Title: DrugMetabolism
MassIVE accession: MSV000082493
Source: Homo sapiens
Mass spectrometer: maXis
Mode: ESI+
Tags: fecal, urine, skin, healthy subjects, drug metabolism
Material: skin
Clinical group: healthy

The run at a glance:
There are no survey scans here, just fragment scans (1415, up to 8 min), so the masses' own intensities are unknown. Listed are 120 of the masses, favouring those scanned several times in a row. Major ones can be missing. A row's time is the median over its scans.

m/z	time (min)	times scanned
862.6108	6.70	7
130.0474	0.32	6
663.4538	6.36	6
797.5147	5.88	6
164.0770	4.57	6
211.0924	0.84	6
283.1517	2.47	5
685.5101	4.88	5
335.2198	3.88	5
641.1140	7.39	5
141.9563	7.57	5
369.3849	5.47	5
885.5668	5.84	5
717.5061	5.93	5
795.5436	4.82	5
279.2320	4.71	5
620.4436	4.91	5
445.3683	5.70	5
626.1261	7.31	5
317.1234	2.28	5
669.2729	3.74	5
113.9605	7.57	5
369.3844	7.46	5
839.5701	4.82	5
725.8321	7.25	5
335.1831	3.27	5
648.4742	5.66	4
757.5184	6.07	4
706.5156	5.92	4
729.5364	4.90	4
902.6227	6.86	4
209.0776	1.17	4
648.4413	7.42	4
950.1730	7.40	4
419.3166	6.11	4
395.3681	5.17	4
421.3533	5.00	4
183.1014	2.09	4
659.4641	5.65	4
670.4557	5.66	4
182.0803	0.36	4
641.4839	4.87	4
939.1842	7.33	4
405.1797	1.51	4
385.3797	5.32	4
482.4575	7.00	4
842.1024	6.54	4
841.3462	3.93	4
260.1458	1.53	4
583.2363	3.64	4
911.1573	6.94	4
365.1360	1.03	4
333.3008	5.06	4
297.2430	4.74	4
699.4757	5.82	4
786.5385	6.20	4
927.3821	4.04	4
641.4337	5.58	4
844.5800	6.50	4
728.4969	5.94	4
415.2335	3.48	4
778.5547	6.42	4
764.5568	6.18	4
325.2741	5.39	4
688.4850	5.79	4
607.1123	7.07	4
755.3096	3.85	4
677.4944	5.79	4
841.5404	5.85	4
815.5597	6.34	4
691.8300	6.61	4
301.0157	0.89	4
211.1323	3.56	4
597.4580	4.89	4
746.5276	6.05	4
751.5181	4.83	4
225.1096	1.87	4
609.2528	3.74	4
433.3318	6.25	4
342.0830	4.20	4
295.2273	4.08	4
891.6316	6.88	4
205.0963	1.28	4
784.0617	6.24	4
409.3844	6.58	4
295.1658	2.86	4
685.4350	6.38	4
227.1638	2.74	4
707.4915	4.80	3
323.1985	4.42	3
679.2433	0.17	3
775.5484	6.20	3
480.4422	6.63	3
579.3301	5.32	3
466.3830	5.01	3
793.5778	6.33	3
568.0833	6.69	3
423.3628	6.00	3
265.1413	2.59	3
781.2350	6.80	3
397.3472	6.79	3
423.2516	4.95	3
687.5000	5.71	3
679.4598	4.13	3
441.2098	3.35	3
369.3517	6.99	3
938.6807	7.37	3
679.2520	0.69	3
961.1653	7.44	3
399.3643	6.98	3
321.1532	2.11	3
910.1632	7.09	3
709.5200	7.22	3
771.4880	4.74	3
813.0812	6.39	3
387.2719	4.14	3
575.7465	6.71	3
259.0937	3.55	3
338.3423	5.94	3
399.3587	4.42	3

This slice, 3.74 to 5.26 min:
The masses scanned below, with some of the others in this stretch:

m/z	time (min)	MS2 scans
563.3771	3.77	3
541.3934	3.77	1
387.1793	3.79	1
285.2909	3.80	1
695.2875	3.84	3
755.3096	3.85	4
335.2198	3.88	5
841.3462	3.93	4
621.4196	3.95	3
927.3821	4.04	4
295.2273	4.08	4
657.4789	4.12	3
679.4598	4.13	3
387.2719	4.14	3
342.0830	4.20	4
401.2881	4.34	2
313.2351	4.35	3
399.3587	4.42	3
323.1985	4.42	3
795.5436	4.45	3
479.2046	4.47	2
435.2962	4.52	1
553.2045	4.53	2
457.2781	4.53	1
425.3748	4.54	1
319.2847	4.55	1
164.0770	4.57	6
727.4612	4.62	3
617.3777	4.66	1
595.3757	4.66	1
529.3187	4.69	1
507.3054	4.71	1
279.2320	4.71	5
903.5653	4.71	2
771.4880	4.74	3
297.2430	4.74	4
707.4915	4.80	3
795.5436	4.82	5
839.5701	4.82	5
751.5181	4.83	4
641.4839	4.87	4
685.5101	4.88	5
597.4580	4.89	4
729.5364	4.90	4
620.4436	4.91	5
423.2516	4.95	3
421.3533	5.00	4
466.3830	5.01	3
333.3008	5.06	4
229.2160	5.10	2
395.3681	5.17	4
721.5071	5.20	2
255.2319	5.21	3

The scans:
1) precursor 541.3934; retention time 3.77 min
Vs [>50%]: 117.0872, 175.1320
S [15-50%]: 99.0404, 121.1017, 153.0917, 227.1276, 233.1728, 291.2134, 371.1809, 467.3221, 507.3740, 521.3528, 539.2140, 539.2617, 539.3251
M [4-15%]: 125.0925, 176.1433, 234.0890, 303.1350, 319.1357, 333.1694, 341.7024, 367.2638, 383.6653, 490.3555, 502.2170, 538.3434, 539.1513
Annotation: Best ion formula, uncertain: C27H57O10+. Some main peaks are unassigned, so the spectrum may be mixed.

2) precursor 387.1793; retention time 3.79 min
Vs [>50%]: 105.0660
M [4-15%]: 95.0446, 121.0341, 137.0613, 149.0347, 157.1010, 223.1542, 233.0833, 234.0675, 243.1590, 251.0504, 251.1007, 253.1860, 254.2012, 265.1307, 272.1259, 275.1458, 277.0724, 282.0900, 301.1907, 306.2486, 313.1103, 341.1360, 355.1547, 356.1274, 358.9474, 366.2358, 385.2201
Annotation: Losses from the precursor: C2H6O to 341.1360. Small ions: 157.1010 C12H13+.

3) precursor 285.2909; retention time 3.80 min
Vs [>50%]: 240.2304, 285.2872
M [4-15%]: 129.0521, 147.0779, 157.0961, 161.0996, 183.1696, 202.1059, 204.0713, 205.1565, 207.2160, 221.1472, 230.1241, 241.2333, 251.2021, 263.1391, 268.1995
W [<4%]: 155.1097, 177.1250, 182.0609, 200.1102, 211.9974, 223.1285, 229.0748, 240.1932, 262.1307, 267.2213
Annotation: Ion C17H37N2O+, likely [M+H]+ of C17H36N2O; structure open. This scan alone may not settle the call.
Peaks:
240.2304 = C15H30NO+
285.2872 = precursor
Ranked candidates for C17H36N2O [M+H]+:
N-[3-(Dimethylamino)propyl]dodecanamide, CCCCCCCCCCCC(=O)NCCCN(C)C 0.08
N-[2-(dimethylamino)ethyl]tridecanamide, CCCCCCCCCCCCC(=O)NCCN(C)C 0.08
N-[3-(ethylamino)propyl]dodecanamide, CCCCCCCCCCCC(=O)NCCCNCC 0.04
not listed 0.80

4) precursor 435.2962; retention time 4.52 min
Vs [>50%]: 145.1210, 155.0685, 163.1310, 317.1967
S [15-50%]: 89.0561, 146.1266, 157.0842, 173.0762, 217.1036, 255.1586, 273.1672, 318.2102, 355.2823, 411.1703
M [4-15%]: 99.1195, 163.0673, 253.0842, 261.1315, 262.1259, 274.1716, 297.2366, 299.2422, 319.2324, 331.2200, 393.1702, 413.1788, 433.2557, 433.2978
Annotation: [M+H]+ of C22H42O8; a weak lead is Bis[2-(2-butoxyethoxy)ethyl] hexandioate, CCCCOCCOCCOC(=O)CCCCC(=O)OCCOCCOCCCC or something close to it. This scan alone may not settle the call.
Peaks:
145.1210 = C8H17O2+
155.0685 = C8H11O3+
157.0842 = C8H13O3+
163.1310 = C8H19O3+
261.1315 = C12H21O6+
273.1672 = C14H25O5+
317.1967 = C16H29O6+
355.2823 = C21H39O4+
Ranked candidates for C22H42O8 [M+H]+:
Bis[2-(2-butoxyethoxy)ethyl] hexandioate, CCCCOCCOCCOC(=O)CCCCC(=O)OCCOCCOCCCC 0.16
CCCCCCCCCCCC(=O)OCC(O)C1OCC(OCCO)C1OCCO 0.04
not listed 0.80

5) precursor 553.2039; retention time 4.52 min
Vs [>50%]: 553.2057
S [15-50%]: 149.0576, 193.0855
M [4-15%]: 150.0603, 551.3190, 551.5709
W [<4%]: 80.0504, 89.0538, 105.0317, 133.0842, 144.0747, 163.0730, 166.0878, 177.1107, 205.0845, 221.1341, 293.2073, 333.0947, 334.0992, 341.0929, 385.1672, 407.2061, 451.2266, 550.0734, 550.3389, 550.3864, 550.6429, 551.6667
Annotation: Best ion formula, uncertain: C30H31O10+. The selected precursor is its M+2 isotope peak.

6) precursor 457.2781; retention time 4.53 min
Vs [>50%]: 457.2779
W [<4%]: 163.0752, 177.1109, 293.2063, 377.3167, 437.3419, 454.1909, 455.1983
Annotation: Comes out with scan 4, and together they fit one molecule, C22H42O8, as [M+H]+ there and [M+Na]+ here. That would make the ion C22H42NaO8+.

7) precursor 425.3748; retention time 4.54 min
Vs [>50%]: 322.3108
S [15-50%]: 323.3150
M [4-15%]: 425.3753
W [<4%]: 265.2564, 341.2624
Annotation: [M+H]+ of C25H48N2O3; a weak lead is CCCCCCCCC=CCCCCCCCC(=O)NCCC[N+](C)(C)CC(=O)[O-] or something close to it.
Peaks:
322.3108 = C21H40NO+
425.3753 = precursor

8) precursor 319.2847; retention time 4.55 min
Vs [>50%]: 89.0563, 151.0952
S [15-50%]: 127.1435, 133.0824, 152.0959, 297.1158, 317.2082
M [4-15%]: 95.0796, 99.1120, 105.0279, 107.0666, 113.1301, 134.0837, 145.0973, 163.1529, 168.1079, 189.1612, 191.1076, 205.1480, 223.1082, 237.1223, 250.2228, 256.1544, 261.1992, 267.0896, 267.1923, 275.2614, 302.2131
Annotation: Ion C18H39O4+, likely [M+H]+ of C18H38O4; structure open. Some main peaks are unassigned, so the spectrum may be mixed.

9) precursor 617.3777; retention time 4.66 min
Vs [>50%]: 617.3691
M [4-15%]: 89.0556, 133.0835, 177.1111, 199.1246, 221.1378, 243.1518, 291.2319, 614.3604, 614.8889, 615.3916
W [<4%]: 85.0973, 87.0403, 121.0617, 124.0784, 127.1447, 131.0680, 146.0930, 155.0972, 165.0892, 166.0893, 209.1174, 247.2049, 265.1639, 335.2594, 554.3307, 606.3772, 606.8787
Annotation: Best ion formula, uncertain: C28H57O14+. This scan alone may not settle the call.

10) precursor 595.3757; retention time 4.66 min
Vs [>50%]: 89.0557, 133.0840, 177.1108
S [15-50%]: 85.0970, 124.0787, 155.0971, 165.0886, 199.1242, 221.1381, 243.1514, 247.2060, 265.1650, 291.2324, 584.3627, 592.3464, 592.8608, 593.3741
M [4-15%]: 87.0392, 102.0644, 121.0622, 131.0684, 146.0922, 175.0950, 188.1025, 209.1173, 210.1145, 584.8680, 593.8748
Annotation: Ion C31H56NaO9+, likely [M+Na]+ of C31H56O9; structure open.
Peaks:
121.0622 = C6H10NaO+
131.0684 = C6H11O3+
175.0950 = C8H15O4+
209.1173 = C12H17O3+
247.2060 = C17H27O+
265.1650 = C12H25O6+
291.2324 = C19H31O2+
Ranked candidates for C31H56O9 [M+Na]+:
CCCCCCCCCc1ccc(OCCOCCOCCOCCOCCOCCOCCOCCO)cc1 0.31
CCCCCCC(C)(C)c1ccc(OCCOCCOCCOCCOCCOCCOCCOCCO)cc1 0.17
not listed 0.52

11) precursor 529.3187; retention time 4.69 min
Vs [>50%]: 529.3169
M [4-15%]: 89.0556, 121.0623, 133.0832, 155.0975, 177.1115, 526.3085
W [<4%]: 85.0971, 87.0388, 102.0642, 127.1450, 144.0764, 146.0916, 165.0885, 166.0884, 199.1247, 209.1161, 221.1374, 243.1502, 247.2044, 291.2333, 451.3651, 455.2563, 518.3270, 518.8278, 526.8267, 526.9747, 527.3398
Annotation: Small ions: 102.0642 C3H8N3O+.

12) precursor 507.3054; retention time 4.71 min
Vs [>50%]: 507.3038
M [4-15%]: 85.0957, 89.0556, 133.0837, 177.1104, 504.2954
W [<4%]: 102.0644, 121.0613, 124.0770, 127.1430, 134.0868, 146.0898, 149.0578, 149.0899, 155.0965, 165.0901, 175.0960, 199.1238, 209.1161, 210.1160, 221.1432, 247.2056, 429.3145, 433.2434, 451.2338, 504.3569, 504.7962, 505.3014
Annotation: Small ions: 149.0899 C5H13N2O3+, 102.0644 C3H8N3O+.

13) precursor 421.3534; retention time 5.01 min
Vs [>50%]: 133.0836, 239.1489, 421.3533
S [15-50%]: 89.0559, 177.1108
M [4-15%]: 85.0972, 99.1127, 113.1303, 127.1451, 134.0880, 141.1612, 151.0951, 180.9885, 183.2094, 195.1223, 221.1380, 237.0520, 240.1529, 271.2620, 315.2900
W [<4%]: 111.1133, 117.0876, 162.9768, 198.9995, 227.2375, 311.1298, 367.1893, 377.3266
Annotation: Ion C23H49O6+, likely [M+H]+ of C23H48O6; structure open. This scan alone may not settle the call.
Peaks:
113.1303 = C8H17+
151.0951 = C6H15O4+
183.2094 = C13H27+
195.1223 = C8H19O5+
239.1489 = C10H23O6+
271.2620 = C17H35O2+
315.2900 = C19H39O3+
421.3533 = precursor
Ranked candidates for C23H48O6 [M+H]+:
2-[2-[2-[2-(2-tridecoxyethoxy)ethoxy]ethoxy]ethoxy]ethanol, CCCCCCCCCCCCCOCCOCCOCCOCCOCCO 0.32
CCCCCCCC(CCCCC)OCCOCCOCCOCCOCCO 0.04
CCCCCCCCC(CCCC)OCCOCCOCCOCCOCCO 0.04
not listed 0.60

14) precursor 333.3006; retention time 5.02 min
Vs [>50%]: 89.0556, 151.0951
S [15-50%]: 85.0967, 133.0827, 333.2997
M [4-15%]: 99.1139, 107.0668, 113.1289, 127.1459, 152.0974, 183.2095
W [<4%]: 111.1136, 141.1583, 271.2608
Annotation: Best ion formula, uncertain: C19H41O4+. This scan alone may not settle the call. Some main peaks are unassigned, so the spectrum may be mixed.

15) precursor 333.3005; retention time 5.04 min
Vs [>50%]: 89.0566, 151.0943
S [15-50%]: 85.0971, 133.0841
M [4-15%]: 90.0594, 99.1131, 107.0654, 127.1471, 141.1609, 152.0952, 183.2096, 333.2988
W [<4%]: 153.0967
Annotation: Ion C19H41O4+, likely [M+H]+ of C19H40O4; structure open. This scan alone may not settle the call.
Peaks:
127.1471 = C9H19+
151.0943 = C6H15O4+
183.2096 = C13H27+
333.2988 = precursor
Ranked candidates for C19H40O4 [M+H]+:
2-[2-(2-tridecoxyethoxy)ethoxy]ethanol, CCCCCCCCCCCCCOCCOCCOCCO 0.31
not listed 0.69

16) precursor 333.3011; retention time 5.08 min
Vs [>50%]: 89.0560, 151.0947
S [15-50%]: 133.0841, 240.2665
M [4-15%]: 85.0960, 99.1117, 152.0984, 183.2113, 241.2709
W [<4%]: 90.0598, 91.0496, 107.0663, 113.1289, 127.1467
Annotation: [M+H]+ of C19H40O4; a weak lead is 2-[2-(2-tridecoxyethoxy)ethoxy]ethanol, CCCCCCCCCCCCCOCCOCCOCCO or something close to it. This scan alone may not settle the call.
Peaks:
151.0947 = C6H15O4+
183.2113 = C13H27+

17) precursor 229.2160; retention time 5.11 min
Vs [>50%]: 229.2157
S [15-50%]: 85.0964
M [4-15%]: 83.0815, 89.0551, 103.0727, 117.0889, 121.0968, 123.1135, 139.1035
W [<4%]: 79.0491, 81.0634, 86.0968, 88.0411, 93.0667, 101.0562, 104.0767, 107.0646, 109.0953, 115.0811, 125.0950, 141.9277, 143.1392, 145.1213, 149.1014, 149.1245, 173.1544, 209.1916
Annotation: Losses from the precursor: C4H8 to 173.1544. Small ions: 173.1544 C10H21O2+.

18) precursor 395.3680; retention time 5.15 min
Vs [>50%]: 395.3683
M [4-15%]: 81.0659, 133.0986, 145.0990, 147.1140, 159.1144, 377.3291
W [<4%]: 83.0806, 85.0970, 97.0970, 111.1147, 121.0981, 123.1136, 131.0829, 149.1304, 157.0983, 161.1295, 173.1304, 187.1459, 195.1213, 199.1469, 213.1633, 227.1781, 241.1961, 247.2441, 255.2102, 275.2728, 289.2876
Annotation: Best ion formula, uncertain: C29H47+. This scan alone may not settle the call.

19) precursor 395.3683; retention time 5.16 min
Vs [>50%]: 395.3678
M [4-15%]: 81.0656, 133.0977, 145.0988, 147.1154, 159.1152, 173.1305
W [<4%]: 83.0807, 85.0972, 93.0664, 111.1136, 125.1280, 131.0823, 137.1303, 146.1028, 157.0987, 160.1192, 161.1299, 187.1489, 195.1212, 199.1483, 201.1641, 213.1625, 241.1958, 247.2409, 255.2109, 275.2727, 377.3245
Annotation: Best ion formula, uncertain: C29H47+.

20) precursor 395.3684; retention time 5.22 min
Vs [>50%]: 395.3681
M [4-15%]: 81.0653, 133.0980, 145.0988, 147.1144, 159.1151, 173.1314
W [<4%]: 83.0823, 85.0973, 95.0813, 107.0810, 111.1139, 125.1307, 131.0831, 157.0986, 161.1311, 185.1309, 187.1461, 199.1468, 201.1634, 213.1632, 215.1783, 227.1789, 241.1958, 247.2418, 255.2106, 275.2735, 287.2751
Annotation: Best ion formula, uncertain: C29H47+.
Peaks:
125.1307 = C9H17+
159.1151 = C12H15+
161.1311 = C12H17+
173.1314 = C13H17+
185.1309 = C14H17+
187.1461 = C14H19+
199.1468 = C15H19+
201.1634 = C15H21+
213.1632 = C16H21+
215.1783 = C16H23+
227.1789 = C17H23+
241.1958 = C18H25+
247.2418 = C18H31+
255.2106 = C19H27+
275.2735 = C20H35+
287.2751 = C21H35+
395.3681 = precursor
Ranked candidates:
Ikshusterol, CCC(CCC(C)C1CCC2C3C(O)C=C4CC(O)CCC4(C)C3CCC12C)C(C)C as [M+H-2H2O]+ 0.19
Stigmast-4-ene-3,6-diol, CCC(CCC(C)C1CCC2C3CC(O)C4=CC(O)CCC4(C)C3CCC12C)C(C)C as [M+H-2H2O]+ 0.04
CCC(CCC(C)C1CCC2C3C=CC4=CC=CCC4(C)C3CCC12C)C(C)C as [M+H]+ 0.04
not listed 0.73

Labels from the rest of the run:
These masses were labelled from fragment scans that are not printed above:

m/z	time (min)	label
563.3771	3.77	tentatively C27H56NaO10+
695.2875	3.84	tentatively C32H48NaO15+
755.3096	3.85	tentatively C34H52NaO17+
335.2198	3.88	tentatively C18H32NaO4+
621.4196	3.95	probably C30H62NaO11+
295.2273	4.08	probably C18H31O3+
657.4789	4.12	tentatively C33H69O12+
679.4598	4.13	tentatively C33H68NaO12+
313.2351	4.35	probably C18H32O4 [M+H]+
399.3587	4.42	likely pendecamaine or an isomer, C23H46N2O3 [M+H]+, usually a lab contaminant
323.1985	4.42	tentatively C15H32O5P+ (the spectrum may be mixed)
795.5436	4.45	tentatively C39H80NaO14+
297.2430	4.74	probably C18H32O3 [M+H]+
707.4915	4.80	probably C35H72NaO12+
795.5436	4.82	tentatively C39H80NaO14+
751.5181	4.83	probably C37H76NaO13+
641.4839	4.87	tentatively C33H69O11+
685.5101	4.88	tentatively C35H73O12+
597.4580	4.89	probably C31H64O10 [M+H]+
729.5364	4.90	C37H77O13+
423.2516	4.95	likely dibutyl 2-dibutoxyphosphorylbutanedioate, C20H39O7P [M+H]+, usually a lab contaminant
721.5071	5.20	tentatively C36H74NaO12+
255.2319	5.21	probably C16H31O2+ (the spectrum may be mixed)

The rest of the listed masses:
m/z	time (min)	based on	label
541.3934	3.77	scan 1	tentatively C27H57O10+ (the spectrum may be mixed)
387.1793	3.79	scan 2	no label
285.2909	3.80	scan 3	probably C17H36N2O [M+H]+
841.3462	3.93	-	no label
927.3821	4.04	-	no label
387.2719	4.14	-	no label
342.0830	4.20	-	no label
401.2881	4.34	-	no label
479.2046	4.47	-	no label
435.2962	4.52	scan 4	tentatively Bis[2-(2-butoxyethoxy)ethyl] hexandioate or an isomer, C22H42O8 [M+H]+, usually a lab contaminant
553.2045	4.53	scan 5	perhaps an isotope peak of C30H31O10+
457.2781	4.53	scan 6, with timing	probably [M+Na]+ of the molecule that gives 435.2962 (tentatively Bis[2-(2-butoxyethoxy)ethyl] hexandioate or an isomer), usually a lab contaminant
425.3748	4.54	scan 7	tentatively CCCCCCCCC=CCCCCCCCC(=O)NCCC[N+](C)(C)CC(=O)[O-] or an isomer, C25H48N2O3 [M+H]+, usually a lab contaminant
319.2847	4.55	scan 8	probably C18H38O4 [M+H]+ (the spectrum may be mixed)
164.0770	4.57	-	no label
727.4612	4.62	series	likely an ethoxylated polymer, in a series with steps of C2H4O
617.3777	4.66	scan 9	tentatively C28H57O14+
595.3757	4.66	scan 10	probably C31H56O9 [M+Na]+, in a PEG-type series, so probably a contaminant
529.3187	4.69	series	likely an ethoxylated polymer, in a series with steps of C2H4O
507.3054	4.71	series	likely an ethoxylated polymer, in a series with steps of C2H4O
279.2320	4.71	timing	probably [M+H-H2O]+ of the molecule that gives 297.2430 (C18H32O3)
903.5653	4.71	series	likely an ethoxylated polymer, in a series with steps of C2H4O
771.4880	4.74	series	likely an ethoxylated polymer, in a series with steps of C2H4O
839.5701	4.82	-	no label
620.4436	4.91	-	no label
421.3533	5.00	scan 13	probably C23H48O6 [M+H]+
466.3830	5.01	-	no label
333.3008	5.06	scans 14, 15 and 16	tentatively 2-[2-(2-tridecoxyethoxy)ethoxy]ethanol or an isomer, C19H40O4 [M+H]+, usually a lab contaminant
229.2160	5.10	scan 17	no label
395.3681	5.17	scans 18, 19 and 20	tentatively C29H47+

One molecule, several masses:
- At 4.52 min, 2 masses probably come from one molecule, tentatively Bis[2-(2-butoxyethoxy)ethyl] hexandioate or an isomer (C22H42O8), usually a lab contaminant: 435.2962 [M+H]+ and 457.2781 [M+Na]+.
- At 4.74 min, 2 masses probably come from one molecule, C18H32O3: 297.2430 [M+H]+ and 279.2320 [M+H-H2O]+.